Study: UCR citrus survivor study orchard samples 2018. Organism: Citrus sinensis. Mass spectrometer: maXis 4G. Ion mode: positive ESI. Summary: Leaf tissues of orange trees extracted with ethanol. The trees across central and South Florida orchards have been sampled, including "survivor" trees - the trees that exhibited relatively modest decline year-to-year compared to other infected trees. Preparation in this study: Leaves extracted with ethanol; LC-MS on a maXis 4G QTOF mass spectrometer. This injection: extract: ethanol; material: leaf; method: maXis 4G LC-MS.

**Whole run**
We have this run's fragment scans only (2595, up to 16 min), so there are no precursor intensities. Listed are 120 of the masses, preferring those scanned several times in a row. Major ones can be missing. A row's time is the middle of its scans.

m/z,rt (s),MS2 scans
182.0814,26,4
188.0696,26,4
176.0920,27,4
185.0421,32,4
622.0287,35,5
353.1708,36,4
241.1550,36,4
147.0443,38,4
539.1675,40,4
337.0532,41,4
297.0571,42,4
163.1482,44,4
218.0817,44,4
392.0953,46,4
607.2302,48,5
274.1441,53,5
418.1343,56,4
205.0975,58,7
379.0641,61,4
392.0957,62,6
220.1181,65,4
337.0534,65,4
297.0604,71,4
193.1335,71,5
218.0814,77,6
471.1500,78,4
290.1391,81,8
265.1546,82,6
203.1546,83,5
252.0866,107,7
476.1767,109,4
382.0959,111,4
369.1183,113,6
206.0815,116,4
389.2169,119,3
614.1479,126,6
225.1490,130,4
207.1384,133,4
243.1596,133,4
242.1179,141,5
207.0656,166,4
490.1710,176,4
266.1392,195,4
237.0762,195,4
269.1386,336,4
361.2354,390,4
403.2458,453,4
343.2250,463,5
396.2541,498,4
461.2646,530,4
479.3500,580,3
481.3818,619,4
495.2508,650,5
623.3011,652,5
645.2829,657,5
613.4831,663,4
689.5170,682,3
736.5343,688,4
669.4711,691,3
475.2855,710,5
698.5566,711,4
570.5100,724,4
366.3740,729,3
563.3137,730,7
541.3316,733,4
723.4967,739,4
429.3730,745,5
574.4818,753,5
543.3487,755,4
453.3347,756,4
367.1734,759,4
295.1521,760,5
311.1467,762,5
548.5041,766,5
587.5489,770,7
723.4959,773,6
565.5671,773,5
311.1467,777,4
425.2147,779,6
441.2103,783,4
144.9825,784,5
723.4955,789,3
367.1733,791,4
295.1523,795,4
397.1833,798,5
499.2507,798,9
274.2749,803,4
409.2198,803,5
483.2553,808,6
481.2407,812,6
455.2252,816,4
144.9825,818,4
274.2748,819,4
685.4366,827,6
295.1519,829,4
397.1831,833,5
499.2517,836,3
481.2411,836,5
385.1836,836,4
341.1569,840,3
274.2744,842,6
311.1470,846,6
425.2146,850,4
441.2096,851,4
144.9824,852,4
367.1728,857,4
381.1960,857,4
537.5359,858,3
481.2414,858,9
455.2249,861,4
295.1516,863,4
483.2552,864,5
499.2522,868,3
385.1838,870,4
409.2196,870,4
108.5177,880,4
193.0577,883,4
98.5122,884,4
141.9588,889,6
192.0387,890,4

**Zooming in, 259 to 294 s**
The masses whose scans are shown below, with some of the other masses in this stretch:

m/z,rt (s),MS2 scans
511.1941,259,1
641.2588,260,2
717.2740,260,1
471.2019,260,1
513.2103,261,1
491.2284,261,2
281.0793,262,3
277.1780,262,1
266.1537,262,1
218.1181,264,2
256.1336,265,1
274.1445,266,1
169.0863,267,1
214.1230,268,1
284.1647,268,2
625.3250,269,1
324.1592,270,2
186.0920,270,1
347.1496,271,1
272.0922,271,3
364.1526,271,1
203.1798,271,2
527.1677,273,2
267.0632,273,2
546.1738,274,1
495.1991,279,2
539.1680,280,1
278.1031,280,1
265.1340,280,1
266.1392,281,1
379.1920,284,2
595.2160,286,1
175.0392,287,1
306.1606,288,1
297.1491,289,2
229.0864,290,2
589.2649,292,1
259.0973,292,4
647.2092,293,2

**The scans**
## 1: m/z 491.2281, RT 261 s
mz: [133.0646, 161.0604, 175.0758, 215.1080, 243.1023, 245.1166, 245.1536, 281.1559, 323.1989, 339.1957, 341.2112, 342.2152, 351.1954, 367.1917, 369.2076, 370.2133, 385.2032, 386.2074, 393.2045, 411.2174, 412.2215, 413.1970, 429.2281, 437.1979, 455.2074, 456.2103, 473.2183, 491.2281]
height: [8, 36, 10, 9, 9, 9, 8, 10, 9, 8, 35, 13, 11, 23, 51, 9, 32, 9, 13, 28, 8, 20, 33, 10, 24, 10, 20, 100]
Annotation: Best ion formula, uncertain: C26H35O9+. Estimated probability 0.65.
Assigned peaks: 133.0646: C9H9O+ | 161.0604: C10H9O2+ | 175.0758: C11H11O2+ | 243.1023: C15H15O3+ | 245.1166: C15H17O3+ | 245.1536: C16H21O2+ | 339.1957: C22H27O3+ (loss of C4H8O6) | 341.2112: C22H29O3+ (loss of C4H6O6) | 351.1954: C23H27O3+ (loss of C3H8O6) | 367.1917: C23H27O4+ (loss of C3H8O5) | 369.2076: C23H29O4+ (loss of C3H6O5) | 411.2174: C25H31O5+ (loss of CH4O4) | 413.1970: C24H29O6+ (loss of C2H6O3) | 429.2281: C25H33O6+ (loss of CH2O3) | 437.1979: C26H29O6+ (loss of 3 H2O) | 455.2074: C26H31O7+ (loss of 2 H2O) | 473.2183: C26H33O8+ (loss of H2O) | 491.2281: C26H35O9+ precursor

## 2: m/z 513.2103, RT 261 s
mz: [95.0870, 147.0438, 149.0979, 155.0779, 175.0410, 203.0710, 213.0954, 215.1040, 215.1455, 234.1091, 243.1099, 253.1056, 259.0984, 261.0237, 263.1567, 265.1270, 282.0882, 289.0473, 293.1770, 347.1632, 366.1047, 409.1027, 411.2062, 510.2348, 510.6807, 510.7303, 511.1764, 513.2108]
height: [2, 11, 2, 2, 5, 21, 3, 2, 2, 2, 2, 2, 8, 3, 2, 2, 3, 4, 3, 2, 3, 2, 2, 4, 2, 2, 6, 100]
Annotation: Best ion formula, uncertain: C26H34NaO9+. This scan alone may not settle the call.

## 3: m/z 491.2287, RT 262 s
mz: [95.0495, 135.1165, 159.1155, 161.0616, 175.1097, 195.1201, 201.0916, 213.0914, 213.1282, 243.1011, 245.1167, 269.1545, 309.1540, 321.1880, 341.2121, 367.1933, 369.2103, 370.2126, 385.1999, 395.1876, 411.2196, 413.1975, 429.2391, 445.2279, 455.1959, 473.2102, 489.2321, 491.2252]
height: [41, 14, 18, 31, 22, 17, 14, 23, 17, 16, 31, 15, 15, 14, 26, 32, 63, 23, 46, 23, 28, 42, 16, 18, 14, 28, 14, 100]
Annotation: By mass alone: 135.1165 C10H15+, 95.0495 C6H7O+. No formula scored well. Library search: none.

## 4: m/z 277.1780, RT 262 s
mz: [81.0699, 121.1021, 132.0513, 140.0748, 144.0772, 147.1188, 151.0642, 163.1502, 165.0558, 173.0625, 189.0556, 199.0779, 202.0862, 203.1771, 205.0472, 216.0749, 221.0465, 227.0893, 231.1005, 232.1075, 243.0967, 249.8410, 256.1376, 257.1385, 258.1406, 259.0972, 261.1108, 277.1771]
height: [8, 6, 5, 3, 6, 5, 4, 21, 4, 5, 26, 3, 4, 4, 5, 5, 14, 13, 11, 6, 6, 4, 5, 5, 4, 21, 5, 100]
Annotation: Losses from the precursor: C2H2O3 to 203.1771. By mass alone: 81.0699 C6H9+. No formula scored well. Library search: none.

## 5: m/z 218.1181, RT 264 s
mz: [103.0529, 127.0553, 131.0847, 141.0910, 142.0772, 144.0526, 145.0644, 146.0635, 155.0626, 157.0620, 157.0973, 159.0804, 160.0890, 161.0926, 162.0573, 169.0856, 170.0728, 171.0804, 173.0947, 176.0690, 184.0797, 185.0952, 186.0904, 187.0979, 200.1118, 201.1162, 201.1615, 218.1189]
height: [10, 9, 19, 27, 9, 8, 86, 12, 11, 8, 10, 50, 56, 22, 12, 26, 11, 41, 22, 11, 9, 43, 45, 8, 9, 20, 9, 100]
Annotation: Composition C13H16NO2+; not identified further. This scan alone may not settle the call. Estimated probability 0.97.
Assigned peaks: 127.0553: C10H7+ (loss of C3H9NO2) | 131.0847: C10H11+ (loss of C3H5NO2) | 141.0910: C8H13O2+ (loss of C5H3N) | 142.0772: C11H10+• | 145.0644: C10H9O+ (loss of C3H7NO) | 159.0804: C11H11O+ (loss of C2H5NO) | 160.0890: C11H12O+• | 170.0728: C12H10O+• | 171.0804: C12H11O+ (loss of CH5NO) | 218.1189: C13H16NO2+ precursor

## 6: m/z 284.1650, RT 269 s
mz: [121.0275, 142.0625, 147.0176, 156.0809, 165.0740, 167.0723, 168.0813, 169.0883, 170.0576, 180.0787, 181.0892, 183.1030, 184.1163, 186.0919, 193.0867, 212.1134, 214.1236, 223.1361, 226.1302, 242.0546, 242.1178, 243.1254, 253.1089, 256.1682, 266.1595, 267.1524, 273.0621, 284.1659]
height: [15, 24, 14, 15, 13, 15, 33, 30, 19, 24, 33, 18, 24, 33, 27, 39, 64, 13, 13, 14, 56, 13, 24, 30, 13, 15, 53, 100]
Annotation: Composition C18H22NO2+; not identified further.

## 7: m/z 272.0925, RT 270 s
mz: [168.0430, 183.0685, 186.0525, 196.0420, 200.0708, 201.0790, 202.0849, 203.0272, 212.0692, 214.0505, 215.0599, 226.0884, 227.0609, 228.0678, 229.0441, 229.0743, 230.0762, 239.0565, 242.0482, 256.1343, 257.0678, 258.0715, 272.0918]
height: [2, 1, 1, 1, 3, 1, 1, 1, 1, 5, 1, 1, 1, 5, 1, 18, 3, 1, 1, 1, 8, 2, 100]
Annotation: Composition C15H14NO4+; not identified further. This scan alone may not settle the call. Estimated probability 0.95.
Ranked candidates for C15H13NO4 [M+H]+: 0.05 1-hydroxy-5,7-dimethoxy-10H-acridin-9-one, COc1cc(OC)c2[nH]c3cccc(O)c3c(=O)c2c1 | 0.04 Pummeline, COc1cc(O)c2c(=O)c3ccc(O)cc3n(C)c2c1 | 0.03 3,6-dimethoxy-2-methyl-9H-carbazole-1,4-dione, COC1=C(C)C(=O)c2[nH]c3ccc(OC)cc3c2C1=O | 0.88 not listed
Assigned peaks: 200.0708: C12H10NO2+ (loss of C3H4O2) | 214.0505: C12H8NO3+ (loss of C3H6O) | 229.0743: C13H11NO3+• | 257.0678: C14H11NO4+• | 272.0918: C15H14NO4+ precursor

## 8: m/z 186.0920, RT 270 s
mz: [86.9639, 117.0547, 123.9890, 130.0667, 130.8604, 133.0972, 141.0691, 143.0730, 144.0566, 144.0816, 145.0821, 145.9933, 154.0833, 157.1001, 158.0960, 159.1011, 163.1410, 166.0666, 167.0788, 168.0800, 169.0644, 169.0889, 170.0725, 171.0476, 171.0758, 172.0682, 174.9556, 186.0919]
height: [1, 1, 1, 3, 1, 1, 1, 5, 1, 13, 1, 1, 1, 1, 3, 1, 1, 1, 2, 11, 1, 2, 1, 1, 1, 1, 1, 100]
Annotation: Likely formula C12H11NO ([M+H]+, ion C12H12NO+). Estimated probability 0.96.
Ranked candidates for C12H13NO2 [M+H-H2O]+: 0.12 Indole-3-butyric acid, O=C(O)CCCc1c[nH]c2ccccc12 | 0.88 not listed
Assigned peaks: 141.0691: C11H9+ (loss of CH3NO) | 143.0730: C10H9N+• | 144.0816: C10H10N+ (loss of C2H2O) | 158.0960: C11H12N+ (loss of CO) | 168.0800: C12H10N+ (loss of H2O) | 169.0644: C12H9O+ (loss of NH3) | 169.0889: C12H11N+• | 170.0725: C12H10O+• | 186.0919: C12H12NO+ precursor

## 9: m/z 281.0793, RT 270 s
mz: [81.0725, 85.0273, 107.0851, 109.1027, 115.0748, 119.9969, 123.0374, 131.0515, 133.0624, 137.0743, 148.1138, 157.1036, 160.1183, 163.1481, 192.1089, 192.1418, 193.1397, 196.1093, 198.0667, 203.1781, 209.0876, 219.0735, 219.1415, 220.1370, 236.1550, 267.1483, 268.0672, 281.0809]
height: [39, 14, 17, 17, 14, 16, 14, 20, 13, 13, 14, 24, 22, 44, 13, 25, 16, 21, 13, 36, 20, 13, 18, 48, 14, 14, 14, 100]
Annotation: By mass alone: 107.0851 C8H11+. No formula scored well. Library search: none.

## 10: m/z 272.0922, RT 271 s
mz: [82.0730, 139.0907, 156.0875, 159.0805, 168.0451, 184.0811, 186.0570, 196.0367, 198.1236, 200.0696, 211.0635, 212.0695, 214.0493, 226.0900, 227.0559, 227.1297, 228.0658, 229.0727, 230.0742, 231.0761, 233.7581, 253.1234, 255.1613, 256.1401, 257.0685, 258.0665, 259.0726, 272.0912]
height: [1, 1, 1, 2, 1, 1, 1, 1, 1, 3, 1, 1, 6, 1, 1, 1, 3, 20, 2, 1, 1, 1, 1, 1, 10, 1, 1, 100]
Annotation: Composition C15H14NO4+; not identified further. This scan alone may not settle the call.

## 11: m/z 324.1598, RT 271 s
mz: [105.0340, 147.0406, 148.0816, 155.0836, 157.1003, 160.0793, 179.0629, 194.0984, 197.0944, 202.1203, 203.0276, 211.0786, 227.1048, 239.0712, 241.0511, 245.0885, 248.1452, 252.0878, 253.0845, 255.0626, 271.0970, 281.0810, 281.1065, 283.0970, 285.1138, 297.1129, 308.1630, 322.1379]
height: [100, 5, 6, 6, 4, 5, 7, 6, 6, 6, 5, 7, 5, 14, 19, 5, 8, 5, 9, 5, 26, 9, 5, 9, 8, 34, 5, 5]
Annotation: Composition C20H22NO3+; not identified further. Estimated probability 0.94.
Assigned peaks: 105.0340: C7H5O+ | 239.0712: C15H11O3+ (loss of C5H11N)

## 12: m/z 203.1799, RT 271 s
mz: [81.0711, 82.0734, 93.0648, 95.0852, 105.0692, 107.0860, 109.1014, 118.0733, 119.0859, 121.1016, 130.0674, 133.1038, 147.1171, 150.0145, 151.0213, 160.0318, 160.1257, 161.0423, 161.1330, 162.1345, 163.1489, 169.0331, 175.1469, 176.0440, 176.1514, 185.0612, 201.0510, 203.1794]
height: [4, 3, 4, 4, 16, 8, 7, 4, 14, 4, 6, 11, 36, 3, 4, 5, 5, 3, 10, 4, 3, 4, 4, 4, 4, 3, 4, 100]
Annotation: Composition C15H23+; not identified further. Estimated probability 1.00.
Assigned peaks: 95.0852: C7H11+ (loss of C8H12) | 105.0692: C8H9+ (loss of C7H14) | 107.0860: C8H11+ (loss of C7H12) | 109.1014: C8H13+ (loss of C7H10) | 119.0859: C9H11+ (loss of C6H12) | 121.1016: C9H13+ (loss of C6H10) | 147.1171: C11H15+ (loss of C4H8) | 160.1257: C12H16+• | 161.1330: C12H17+ (loss of C3H6) | 163.1489: C12H19+ (loss of C3H4) | 203.1794: C15H23+ precursor

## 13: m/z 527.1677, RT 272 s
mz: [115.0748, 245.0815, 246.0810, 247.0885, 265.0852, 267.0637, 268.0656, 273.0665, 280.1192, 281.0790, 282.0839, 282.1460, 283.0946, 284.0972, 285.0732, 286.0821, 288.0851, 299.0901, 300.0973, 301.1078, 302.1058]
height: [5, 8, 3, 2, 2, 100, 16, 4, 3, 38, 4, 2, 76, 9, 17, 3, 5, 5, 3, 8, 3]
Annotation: Likely formula C29H28O8 ([M+Na]+, ion C29H28NaO8+). Estimated probability 0.75.
Assigned peaks: 115.0748: C6H11O2+ | 245.0815: C14H13O4+ | 267.0637: C14H12NaO4+ | 281.0790: C15H14NaO4+ | 283.0946: C15H16NaO4+ | 285.0732: C14H14NaO5+ | 299.0901: C15H16NaO5+ | 301.1078: C17H17O5+

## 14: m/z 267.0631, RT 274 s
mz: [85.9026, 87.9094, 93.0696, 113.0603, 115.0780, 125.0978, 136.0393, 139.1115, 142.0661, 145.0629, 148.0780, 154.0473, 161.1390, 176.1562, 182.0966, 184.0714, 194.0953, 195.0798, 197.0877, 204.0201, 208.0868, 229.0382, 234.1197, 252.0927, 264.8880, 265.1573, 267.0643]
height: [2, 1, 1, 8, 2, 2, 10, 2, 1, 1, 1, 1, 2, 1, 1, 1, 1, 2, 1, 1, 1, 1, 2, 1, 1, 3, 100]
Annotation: Composition C14H12NaO4+; not identified further. This ion alone may not settle the call.

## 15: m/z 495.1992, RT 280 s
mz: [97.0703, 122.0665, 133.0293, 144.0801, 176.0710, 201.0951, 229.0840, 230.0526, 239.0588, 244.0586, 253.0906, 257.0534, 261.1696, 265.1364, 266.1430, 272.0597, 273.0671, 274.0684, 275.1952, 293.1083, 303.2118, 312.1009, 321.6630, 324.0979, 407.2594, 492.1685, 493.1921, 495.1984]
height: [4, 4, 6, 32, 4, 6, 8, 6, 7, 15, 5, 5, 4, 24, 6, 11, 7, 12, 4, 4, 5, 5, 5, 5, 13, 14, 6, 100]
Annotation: Best ion formula, uncertain: C26H32NaO8+. This scan alone may not settle the call.

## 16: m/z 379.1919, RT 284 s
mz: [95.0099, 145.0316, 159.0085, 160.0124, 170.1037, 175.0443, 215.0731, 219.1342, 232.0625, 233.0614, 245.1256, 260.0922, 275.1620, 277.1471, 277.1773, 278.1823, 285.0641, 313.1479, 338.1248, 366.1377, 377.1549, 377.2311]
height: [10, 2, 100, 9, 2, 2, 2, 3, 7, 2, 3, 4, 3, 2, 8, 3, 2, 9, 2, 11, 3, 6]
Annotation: Best ion formula, uncertain: C19H32NaO4S+. Estimated probability 0.60.
Assigned peaks: 95.0099: C3H4NaO2+ | 277.1773: C15H26NaO3+ (loss of C4H6OS) | 313.1479: C16H25O4S+ (loss of C3H7Na)

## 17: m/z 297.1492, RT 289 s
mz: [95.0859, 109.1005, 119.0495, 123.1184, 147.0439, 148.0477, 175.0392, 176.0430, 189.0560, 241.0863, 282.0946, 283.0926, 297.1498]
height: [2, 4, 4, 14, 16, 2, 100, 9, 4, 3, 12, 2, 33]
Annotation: Composition C19H21O3+; not identified further. This scan alone may not settle the call. Estimated probability 0.93.
Assigned peaks: 109.1005: C8H13+ (loss of C11H8O3) | 147.0439: C9H7O2+ (loss of C10H14O) | 175.0392: C10H7O3+ (loss of C9H14) | 297.1498: C19H21O3+ precursor

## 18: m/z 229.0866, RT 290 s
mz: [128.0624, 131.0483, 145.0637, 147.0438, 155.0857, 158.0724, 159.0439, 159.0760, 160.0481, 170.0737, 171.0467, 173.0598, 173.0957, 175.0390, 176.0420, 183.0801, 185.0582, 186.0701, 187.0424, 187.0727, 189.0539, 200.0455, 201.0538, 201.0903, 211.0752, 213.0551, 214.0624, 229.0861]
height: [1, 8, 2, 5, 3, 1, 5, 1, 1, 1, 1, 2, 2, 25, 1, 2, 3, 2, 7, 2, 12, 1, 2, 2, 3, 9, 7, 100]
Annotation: Likely formula C14H12O3 ([M+H]+, ion C14H13O3+). Estimated probability 0.96.
Ranked candidates for C14H12O3 [M+H]+: 0.19 Seselin, CC1(C)C=Cc2c(ccc3ccc(=O)oc23)O1 | 0.11 Xanthyletin, CC1(C)C=Cc2cc3ccc(=O)oc3cc2O1 | 0.70 not listed
Assigned peaks: 147.0438: C9H7O2+ (loss of C5H6O) | 155.0857: C12H11+ (loss of C2H2O3) | 159.0439: C10H7O2+ (loss of C4H6O) | 173.0598: C11H9O2+ (loss of C3H4O) | 173.0957: C12H13O+ (loss of C2O2) | 175.0390: C10H7O3+ (loss of C4H6) | 183.0801: C13H11O+ (loss of CH2O2) | 201.0903: C13H13O2+ (loss of CO) | 211.0752: C14H11O2+ (loss of H2O) | 213.0551: C13H9O3+ (loss of CH4) | 214.0624: C13H10O3+• | 229.0861: C14H13O3+ precursor

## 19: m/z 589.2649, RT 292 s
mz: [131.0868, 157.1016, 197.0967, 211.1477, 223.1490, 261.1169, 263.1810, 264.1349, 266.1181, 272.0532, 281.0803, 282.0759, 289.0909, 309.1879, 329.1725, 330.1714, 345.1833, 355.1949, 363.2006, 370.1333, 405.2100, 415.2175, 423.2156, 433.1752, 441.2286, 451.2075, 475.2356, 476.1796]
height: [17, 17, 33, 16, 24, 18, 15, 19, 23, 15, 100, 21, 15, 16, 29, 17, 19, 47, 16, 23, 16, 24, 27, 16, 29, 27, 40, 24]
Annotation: By mass alone: 157.1016 C12H13+. No formula scored well. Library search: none.

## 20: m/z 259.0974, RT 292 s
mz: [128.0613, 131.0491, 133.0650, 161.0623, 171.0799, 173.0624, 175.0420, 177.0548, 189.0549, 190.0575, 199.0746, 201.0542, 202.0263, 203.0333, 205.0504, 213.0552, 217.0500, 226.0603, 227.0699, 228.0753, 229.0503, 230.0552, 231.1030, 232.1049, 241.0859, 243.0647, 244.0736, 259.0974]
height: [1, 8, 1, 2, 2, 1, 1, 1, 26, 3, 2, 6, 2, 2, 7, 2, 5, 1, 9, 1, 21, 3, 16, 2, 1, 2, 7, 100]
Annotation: Likely formula C15H14O4 ([M+H]+, ion C15H15O4+). Estimated probability 0.87.
Ranked candidates for C15H14O4 [M+H]+: 0.24 Xanthoxyletin, COc1c2c(cc3oc(=O)ccc13)OC(C)(C)C=C2 | 0.07 5-Methoxyseselin, COc1cc2c(c3oc(=O)ccc13)C=CC(C)(C)O2 | 0.69 not listed
Assigned peaks: 131.0491: C9H7O+ (loss of C6H8O3) | 133.0650: C9H9O+ (loss of C6H6O3) | 171.0799: C12H11O+ (loss of C3H4O3) | 177.0548: C10H9O3+ (loss of C5H6O) | 189.0549: C11H9O3+ (loss of C4H6O) | 201.0542: C12H9O3+ (loss of C3H6O) | 203.0333: C11H7O4+ (loss of C4H8) | 205.0504: C11H9O4+ (loss of C4H6) | 213.0552: C13H9O3+ (loss of C2H6O) | 217.0500: C12H9O4+ (loss of C3H6) | 227.0699: C14H11O3+ (loss of CH4O) | 229.0503: C13H9O4+ (loss of C2H6) | 241.0859: C15H13O3+ (loss of H2O) | 243.0647: C14H11O4+ (loss of CH4) | 244.0736: C14H12O4+• | 259.0974: C15H15O4+ precursor

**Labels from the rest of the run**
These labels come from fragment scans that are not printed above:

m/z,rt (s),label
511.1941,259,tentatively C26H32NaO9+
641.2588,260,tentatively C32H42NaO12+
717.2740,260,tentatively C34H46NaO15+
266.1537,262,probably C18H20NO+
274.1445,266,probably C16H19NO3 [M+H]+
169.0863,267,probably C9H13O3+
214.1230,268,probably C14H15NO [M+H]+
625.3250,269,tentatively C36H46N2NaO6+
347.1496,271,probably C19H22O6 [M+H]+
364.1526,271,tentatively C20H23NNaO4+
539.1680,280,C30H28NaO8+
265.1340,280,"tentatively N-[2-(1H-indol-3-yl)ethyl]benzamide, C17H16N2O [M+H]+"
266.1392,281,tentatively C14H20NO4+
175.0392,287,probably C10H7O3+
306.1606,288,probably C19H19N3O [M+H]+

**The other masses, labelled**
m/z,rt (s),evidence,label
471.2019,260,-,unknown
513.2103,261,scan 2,tentatively C26H34NaO9+
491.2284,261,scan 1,tentatively C26H35O9+
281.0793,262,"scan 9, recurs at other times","unknown (perhaps background, or a peak's tail)"
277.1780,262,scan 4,unknown
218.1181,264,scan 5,probably C13H16NO2+
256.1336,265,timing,probably [M+H-H2O]+ of the molecule that gives 274.1445 (C16H19NO3)
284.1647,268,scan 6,probably C18H22NO2+
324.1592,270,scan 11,C20H22NO3+
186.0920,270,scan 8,probably C12H11NO [M+H]+
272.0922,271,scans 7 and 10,probably C15H14NO4+
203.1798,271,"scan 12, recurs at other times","C15H23+ (perhaps background, or a peak's tail)"
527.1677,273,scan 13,probably C29H28O8 [M+Na]+
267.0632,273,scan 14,probably C14H12NaO4+
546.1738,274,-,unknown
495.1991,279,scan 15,tentatively C26H32NaO8+
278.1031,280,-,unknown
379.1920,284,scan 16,tentatively C19H32NaO4S+
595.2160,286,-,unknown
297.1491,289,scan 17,probably C19H21O3+
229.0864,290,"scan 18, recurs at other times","probably C14H12O3 [M+H]+ (perhaps background, or a peak's tail)"
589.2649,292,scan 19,unknown
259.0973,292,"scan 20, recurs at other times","probably C15H14O4 [M+H]+ (perhaps background, or a peak's tail)"
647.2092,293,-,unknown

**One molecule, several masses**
- At 266 s, 2 masses probably come from one molecule, C16H19NO3: 274.1445 [M+H]+ and 256.1336 [M+H-H2O]+.